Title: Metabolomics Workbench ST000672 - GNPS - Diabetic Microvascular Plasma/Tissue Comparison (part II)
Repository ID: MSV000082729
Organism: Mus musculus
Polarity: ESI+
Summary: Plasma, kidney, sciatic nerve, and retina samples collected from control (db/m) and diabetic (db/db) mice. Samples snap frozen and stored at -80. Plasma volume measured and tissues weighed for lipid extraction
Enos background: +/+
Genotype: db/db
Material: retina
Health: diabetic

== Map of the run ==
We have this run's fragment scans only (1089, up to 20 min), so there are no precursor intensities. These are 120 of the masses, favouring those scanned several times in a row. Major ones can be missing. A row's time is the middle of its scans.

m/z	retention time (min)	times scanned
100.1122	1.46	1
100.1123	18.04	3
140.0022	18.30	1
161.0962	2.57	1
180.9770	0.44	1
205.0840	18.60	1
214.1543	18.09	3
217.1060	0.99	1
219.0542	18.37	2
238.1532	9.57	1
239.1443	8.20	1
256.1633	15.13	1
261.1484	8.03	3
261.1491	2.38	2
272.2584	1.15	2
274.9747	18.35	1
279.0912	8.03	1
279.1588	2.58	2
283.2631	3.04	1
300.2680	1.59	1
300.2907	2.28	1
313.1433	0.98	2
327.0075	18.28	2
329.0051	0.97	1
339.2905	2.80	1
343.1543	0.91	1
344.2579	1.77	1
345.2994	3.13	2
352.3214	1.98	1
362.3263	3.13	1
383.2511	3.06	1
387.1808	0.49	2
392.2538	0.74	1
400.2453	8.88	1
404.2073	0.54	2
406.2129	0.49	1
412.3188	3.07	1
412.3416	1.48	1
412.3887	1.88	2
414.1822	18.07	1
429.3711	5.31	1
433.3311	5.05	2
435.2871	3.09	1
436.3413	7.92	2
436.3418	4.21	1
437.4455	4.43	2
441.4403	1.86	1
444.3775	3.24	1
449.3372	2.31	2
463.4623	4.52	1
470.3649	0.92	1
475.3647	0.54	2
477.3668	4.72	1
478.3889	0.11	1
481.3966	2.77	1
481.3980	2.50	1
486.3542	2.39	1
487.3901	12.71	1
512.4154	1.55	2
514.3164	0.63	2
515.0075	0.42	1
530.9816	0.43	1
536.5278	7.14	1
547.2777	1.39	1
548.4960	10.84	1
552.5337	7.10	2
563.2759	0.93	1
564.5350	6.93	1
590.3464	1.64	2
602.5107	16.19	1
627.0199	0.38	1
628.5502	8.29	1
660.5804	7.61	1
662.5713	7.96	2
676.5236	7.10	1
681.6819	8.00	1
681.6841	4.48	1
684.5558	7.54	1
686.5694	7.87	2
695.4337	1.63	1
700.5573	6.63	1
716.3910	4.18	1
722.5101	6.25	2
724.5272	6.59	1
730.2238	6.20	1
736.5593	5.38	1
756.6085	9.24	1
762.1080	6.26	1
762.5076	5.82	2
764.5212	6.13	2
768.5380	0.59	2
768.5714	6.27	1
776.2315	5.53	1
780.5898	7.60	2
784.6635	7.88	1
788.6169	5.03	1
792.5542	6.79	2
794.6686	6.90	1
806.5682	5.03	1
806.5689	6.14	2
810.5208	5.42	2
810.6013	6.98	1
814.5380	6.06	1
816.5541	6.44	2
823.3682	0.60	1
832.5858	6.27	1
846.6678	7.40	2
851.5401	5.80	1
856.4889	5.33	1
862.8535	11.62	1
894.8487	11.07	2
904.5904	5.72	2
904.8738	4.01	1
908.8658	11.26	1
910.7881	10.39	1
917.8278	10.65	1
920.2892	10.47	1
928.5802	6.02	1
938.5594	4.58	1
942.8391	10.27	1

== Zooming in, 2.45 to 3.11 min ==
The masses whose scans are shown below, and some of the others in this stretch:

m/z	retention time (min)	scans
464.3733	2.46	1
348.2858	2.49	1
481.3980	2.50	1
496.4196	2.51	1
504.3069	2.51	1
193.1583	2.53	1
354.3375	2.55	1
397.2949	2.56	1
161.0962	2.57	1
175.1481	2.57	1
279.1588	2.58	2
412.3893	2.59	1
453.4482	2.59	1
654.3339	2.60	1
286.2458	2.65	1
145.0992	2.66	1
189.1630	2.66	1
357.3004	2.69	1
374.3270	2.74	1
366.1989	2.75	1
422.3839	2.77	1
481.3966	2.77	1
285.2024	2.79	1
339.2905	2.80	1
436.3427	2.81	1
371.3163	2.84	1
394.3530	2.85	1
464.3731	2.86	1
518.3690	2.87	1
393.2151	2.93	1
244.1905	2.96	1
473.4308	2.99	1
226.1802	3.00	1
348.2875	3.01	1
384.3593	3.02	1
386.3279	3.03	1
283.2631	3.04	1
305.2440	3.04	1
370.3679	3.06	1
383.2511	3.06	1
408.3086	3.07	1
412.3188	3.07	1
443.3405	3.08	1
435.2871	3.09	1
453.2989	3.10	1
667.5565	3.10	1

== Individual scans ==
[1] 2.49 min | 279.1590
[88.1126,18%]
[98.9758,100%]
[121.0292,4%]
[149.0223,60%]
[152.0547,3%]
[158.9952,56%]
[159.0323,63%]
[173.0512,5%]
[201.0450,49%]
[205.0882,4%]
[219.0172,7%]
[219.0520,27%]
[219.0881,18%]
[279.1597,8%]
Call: Probably not a sample metabolite as such: calcium adduct ion, CaC10H27N2O4+.

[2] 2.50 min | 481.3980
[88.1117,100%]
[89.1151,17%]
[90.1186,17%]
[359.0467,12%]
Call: Small ions: 88.1117 C5H14N+. Ranked ion formulas (unconfirmed): C28H53N2O4+ 0.11. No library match.

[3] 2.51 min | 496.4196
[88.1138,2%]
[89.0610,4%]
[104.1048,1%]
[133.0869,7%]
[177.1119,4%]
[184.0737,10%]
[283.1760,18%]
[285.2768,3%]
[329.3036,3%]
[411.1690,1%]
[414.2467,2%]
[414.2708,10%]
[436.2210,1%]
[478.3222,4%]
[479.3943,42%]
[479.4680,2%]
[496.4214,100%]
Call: Likely formula C26H54O7 ([M+NH4]+, ion C26H58NO7+). Likely class: Organooxygen compounds.
Annotated peaks:
283.1760 = C12H27O7+
479.3943 = C26H55O7+ loss of NH3
496.4214 = C26H58NO7+ precursor

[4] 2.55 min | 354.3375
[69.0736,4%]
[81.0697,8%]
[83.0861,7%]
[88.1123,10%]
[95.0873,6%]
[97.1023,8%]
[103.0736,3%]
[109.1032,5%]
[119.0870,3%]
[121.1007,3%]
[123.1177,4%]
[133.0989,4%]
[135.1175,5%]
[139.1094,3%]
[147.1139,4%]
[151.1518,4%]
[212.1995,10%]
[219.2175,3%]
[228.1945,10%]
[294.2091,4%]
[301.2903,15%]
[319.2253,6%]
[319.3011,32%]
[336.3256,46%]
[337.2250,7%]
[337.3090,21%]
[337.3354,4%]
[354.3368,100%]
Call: Composition C22H44NO2+; not identified further.
Annotated peaks:
81.0697 = C6H9+
83.0861 = C6H11+
88.1123 = C5H14N+
97.1023 = C7H13+
121.1007 = C9H13+
123.1177 = C9H15+
135.1175 = C10H15+
301.2903 = C22H37+ loss of 2 H2O + NH3
319.3011 = C22H39O+ loss of H2O + NH3
336.3256 = C22H42NO+ loss of H2O
337.3090 = C22H41O2+ loss of NH3
354.3368 = C22H44NO2+ precursor

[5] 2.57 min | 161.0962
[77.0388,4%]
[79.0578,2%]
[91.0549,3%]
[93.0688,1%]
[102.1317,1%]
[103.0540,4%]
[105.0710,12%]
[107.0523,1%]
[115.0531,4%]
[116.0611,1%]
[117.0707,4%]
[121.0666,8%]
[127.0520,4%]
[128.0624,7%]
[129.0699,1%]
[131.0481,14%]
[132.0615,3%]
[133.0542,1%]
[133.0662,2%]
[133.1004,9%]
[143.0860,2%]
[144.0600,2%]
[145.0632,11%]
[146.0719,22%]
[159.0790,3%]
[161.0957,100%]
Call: Composition C11H13O+; not identified further.
Annotated peaks:
77.0388 = C6H5+ loss of C5H8O
91.0549 = C7H7+ loss of C4H6O
103.0540 = C8H7+ loss of C3H6O
105.0710 = C8H9+ loss of C3H4O
117.0707 = C9H9+ loss of C2H4O
128.0624 = C10H8+•
129.0699 = C10H9+ loss of CH4O
133.1004 = C10H13+ loss of CO
143.0860 = C11H11+ loss of H2O
146.0719 = C10H10O+•
161.0957 = C11H13O+ precursor

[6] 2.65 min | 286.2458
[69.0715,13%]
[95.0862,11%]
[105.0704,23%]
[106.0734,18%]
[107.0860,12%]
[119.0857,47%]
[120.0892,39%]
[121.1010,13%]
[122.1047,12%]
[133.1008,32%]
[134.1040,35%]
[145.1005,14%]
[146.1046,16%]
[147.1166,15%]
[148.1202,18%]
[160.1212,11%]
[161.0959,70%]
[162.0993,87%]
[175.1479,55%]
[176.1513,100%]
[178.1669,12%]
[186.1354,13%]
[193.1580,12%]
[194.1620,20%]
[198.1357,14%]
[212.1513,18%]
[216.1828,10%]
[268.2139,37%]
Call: No confident formula. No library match.

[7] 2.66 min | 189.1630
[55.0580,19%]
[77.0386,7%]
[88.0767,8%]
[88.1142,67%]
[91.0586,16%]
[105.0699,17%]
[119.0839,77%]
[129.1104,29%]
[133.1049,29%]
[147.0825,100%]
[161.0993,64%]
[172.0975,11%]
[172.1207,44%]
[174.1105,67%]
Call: Best ion formula, uncertain: C14H21+.

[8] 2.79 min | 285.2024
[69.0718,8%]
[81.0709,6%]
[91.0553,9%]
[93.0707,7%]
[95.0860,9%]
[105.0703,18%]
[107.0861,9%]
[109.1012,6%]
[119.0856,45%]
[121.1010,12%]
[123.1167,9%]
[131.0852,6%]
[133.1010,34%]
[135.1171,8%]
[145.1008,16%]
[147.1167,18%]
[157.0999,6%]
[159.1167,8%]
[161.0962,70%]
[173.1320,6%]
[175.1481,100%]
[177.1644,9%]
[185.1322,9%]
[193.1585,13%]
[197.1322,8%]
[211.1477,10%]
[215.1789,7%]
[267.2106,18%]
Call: Small ions: 81.0709 C6H9+. No confident formula. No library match.

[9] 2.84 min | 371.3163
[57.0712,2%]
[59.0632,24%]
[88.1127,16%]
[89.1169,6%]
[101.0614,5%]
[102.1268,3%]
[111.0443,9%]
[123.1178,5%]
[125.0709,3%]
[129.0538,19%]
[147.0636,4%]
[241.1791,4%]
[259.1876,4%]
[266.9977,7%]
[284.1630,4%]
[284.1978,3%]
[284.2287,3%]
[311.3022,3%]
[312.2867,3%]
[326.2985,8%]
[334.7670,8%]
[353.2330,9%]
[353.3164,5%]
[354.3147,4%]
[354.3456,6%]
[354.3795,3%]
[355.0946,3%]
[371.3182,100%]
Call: Likely siloxane background ion. A better scan would help confirm this.

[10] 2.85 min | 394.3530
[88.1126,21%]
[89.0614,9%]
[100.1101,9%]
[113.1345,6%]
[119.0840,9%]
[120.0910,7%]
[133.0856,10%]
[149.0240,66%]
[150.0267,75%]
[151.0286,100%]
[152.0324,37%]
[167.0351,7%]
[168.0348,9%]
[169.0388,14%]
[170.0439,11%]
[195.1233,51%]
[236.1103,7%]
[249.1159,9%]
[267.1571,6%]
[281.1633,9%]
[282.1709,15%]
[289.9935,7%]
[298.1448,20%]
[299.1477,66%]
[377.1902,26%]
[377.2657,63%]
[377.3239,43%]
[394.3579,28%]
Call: Best ion formula, uncertain: C21H48NO5+. This spectrum alone may not be enough to confirm it.

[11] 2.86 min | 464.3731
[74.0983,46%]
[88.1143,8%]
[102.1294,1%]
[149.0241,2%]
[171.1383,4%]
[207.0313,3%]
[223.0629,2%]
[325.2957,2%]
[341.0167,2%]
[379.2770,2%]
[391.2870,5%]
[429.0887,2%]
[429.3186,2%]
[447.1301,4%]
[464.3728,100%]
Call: Best ion formula, uncertain: C28H50NO4+. A better scan would help confirm this.

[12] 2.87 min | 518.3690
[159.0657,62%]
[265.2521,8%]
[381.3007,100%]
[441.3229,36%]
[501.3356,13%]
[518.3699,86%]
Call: [M+NH4]+ of C27H48O8; a weak lead is 2,3-diacetyloxypropyl 12-acetyloxyoctadecanoate, CCCCCCC(CCCCCCCCCCC(=O)OCC(COC(C)=O)OC(C)=O)OC(C)=O or something close to it.
Chance of each structure for C27H48O8 [M+NH4]+:
2,3-diacetyloxypropyl 12-acetyloxyoctadecanoate, CCCCCCC(CCCCCCCCCCC(=O)OCC(COC(C)=O)OC(C)=O)OC(C)=O: 0.39
1,3-diacetyloxypropan-2-yl 12-acetyloxyoctadecanoate, CCCCCCC(CCCCCCCCCCC(=O)OC(COC(C)=O)COC(C)=O)OC(C)=O: 0.07
2,3-diacetyloxypropyl 10-acetyloxyoctadecanoate, CCCCCCCCC(CCCCCCCCC(=O)OCC(COC(C)=O)OC(C)=O)OC(C)=O: 0.04
none of these: 0.50
Annotated peaks:
159.0657 = C7H11O4+
265.2521 = C18H33O+
381.3007 = C23H41O4+
441.3229 = C25H45O6+ loss of C2H7NO2
518.3699 = C27H52NO8+ precursor

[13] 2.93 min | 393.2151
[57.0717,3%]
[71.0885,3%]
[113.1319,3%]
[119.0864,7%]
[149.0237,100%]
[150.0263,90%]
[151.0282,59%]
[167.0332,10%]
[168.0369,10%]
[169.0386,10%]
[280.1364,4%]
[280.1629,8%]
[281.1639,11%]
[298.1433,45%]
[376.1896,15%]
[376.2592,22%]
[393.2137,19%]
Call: Precursor loses NH3 to 376.1896. Small ions: 119.0864 C9H11+. Ranked ion formulas (unconfirmed): C16H33N4O5S+ 0.22. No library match.

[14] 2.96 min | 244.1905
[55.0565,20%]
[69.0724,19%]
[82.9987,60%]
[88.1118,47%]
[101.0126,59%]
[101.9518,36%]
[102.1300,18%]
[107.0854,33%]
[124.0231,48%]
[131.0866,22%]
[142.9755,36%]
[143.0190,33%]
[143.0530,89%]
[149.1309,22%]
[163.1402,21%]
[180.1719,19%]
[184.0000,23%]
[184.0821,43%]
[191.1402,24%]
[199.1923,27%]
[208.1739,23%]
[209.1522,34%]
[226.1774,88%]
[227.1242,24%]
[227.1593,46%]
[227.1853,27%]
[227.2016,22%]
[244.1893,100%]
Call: Composition C13H26NO3+; not identified further. Much of the strong signal is not assigned to this ion.

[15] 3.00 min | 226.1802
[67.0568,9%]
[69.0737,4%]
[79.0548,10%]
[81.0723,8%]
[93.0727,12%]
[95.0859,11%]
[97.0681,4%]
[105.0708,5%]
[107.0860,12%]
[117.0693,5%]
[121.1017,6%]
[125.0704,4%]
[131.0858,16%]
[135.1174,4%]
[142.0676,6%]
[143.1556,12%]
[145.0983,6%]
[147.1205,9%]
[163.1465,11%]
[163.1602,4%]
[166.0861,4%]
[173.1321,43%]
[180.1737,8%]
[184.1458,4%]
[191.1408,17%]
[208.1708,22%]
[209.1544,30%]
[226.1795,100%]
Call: Composition C13H24NO2+; not identified further.
Annotated peaks:
79.0548 = C6H7+
95.0859 = C7H11+
105.0708 = C8H9+
107.0860 = C8H11+
117.0693 = C9H9+
121.1017 = C9H13+
131.0858 = C10H11+
135.1174 = C10H15+ loss of C3H9NO2
173.1321 = C13H17+ loss of 2 H2O + NH3
180.1737 = C12H22N+ loss of CH2O2
208.1708 = C13H22NO+ loss of H2O
209.1544 = C13H21O2+ loss of NH3
226.1795 = C13H24NO2+ precursor

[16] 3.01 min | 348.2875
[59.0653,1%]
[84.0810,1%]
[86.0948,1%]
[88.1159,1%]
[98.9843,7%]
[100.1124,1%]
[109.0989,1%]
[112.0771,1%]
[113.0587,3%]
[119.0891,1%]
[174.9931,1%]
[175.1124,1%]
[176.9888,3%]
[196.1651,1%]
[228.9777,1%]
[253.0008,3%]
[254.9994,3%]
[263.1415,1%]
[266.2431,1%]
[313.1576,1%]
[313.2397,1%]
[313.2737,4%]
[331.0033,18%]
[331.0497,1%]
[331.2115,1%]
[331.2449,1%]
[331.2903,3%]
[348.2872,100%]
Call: Composition C20H39NNaO2+; not identified further. Another ion of the same compound would help confirm this.

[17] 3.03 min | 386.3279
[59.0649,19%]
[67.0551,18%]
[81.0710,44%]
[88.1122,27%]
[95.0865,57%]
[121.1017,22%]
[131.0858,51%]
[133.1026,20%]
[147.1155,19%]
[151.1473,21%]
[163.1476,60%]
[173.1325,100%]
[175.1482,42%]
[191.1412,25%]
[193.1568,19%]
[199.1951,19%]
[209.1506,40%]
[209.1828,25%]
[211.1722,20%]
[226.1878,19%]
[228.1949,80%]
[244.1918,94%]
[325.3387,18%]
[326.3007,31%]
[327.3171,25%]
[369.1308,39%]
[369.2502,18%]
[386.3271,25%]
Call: Best ion formula, uncertain: C22H44NO4+. A better scan would help confirm this.
Annotated peaks:
67.0551 = C5H7+
81.0710 = C6H9+
88.1122 = C5H14N+
95.0865 = C7H11+
121.1017 = C9H13+
131.0858 = C10H11+
151.1473 = C11H19+
163.1476 = C12H19+
173.1325 = C13H17+
175.1482 = C13H19+
228.1949 = C13H26NO2+
244.1918 = C13H26NO3+
386.3271 = C22H44NO4+ precursor

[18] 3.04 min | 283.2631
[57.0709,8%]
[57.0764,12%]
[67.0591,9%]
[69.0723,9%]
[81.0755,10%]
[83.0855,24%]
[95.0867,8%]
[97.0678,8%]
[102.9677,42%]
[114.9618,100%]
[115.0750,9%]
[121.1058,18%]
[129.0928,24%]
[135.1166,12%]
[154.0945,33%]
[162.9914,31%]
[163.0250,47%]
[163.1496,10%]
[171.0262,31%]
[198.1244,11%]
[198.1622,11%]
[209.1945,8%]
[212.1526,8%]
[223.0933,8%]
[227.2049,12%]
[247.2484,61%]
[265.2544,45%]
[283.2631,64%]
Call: Composition C18H35O2+; not identified further.

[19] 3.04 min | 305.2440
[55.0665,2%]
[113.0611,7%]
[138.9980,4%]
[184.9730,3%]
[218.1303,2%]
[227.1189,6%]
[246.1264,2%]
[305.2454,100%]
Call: Composition C18H34NaO2+; not identified further. Another ion of the same compound would help confirm this.

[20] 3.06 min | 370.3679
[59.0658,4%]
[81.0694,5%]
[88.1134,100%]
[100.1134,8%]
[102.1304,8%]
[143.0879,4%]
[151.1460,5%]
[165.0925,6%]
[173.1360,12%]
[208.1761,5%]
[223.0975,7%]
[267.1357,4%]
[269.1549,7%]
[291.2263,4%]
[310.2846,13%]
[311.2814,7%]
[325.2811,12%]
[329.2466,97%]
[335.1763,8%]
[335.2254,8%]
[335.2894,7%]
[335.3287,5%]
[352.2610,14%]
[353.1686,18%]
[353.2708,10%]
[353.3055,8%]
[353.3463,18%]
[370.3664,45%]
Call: Composition C23H48NO2+; not identified further. A better scan would help confirm this.

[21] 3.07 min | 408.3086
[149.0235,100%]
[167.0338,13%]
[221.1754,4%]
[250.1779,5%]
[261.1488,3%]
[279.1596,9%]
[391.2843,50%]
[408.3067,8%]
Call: Likely formula C24H38O4 ([M+NH4]+, ion C24H42NO4+). Likely class: Benzene and substituted derivatives.
Annotated peaks:
149.0235 = C8H5O3+
167.0338 = C8H7O4+
279.1596 = C16H23O4+
391.2843 = C24H39O4+ loss of NH3
408.3067 = C24H42NO4+ precursor

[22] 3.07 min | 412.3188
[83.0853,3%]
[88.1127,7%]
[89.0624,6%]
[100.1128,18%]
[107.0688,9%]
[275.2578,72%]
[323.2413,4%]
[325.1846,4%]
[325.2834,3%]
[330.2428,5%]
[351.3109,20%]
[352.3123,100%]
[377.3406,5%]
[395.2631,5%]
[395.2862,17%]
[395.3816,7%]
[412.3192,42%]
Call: Small ions: 100.1128 C6H14N+, 88.1127 C5H14N+. No confident formula. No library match.

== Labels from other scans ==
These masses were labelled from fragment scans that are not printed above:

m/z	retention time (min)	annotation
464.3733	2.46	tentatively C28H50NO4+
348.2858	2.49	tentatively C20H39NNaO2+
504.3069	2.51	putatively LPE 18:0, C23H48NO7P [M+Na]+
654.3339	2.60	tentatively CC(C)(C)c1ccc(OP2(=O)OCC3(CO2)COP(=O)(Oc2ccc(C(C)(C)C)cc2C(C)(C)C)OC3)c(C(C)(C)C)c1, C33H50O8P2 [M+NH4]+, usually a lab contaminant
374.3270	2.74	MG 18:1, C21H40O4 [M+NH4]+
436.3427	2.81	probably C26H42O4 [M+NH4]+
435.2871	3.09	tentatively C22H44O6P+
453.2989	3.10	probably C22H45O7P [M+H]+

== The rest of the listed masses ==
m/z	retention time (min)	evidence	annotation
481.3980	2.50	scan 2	no label
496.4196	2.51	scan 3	probably C26H54O7 [M+NH4]+
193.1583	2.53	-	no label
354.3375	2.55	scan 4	C22H44NO2+
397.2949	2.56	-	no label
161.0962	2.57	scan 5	C11H13O+
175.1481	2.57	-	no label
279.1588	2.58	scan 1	probably a calcium adduct ion
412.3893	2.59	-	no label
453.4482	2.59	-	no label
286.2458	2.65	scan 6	no label
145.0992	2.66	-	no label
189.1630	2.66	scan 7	tentatively C14H21+
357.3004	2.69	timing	probably [M+H]+ of the molecule that gives 374.3270 (MG 18:1)
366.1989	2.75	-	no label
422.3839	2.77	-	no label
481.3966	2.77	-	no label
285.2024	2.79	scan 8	no label
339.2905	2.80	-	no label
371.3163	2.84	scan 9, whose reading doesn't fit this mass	no label
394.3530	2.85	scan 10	tentatively C21H48NO5+
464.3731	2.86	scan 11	tentatively C28H50NO4+
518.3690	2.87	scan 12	tentatively 2,3-diacetyloxypropyl 12-acetyloxyoctadecanoate or an isomer, C27H48O8 [M+NH4]+
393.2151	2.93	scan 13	no label
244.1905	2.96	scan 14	probably C13H26NO3+ (the spectrum may be mixed)
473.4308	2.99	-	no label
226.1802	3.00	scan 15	C13H24NO2+
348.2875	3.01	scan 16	probably C20H39NNaO2+
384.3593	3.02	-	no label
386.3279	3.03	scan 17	tentatively C22H44NO4+
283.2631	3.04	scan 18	probably C18H35O2+
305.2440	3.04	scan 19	probably C18H34NaO2+
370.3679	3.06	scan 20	probably C23H48NO2+
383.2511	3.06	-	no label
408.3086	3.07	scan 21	probably C24H38O4 [M+NH4]+
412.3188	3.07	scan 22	no label
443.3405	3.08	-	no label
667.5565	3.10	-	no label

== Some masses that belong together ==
- At 2.74 min, 2 masses probably come from one molecule, MG 18:1 (C21H40O4): 374.3270 [M+NH4]+ and 357.3004 [M+H]+.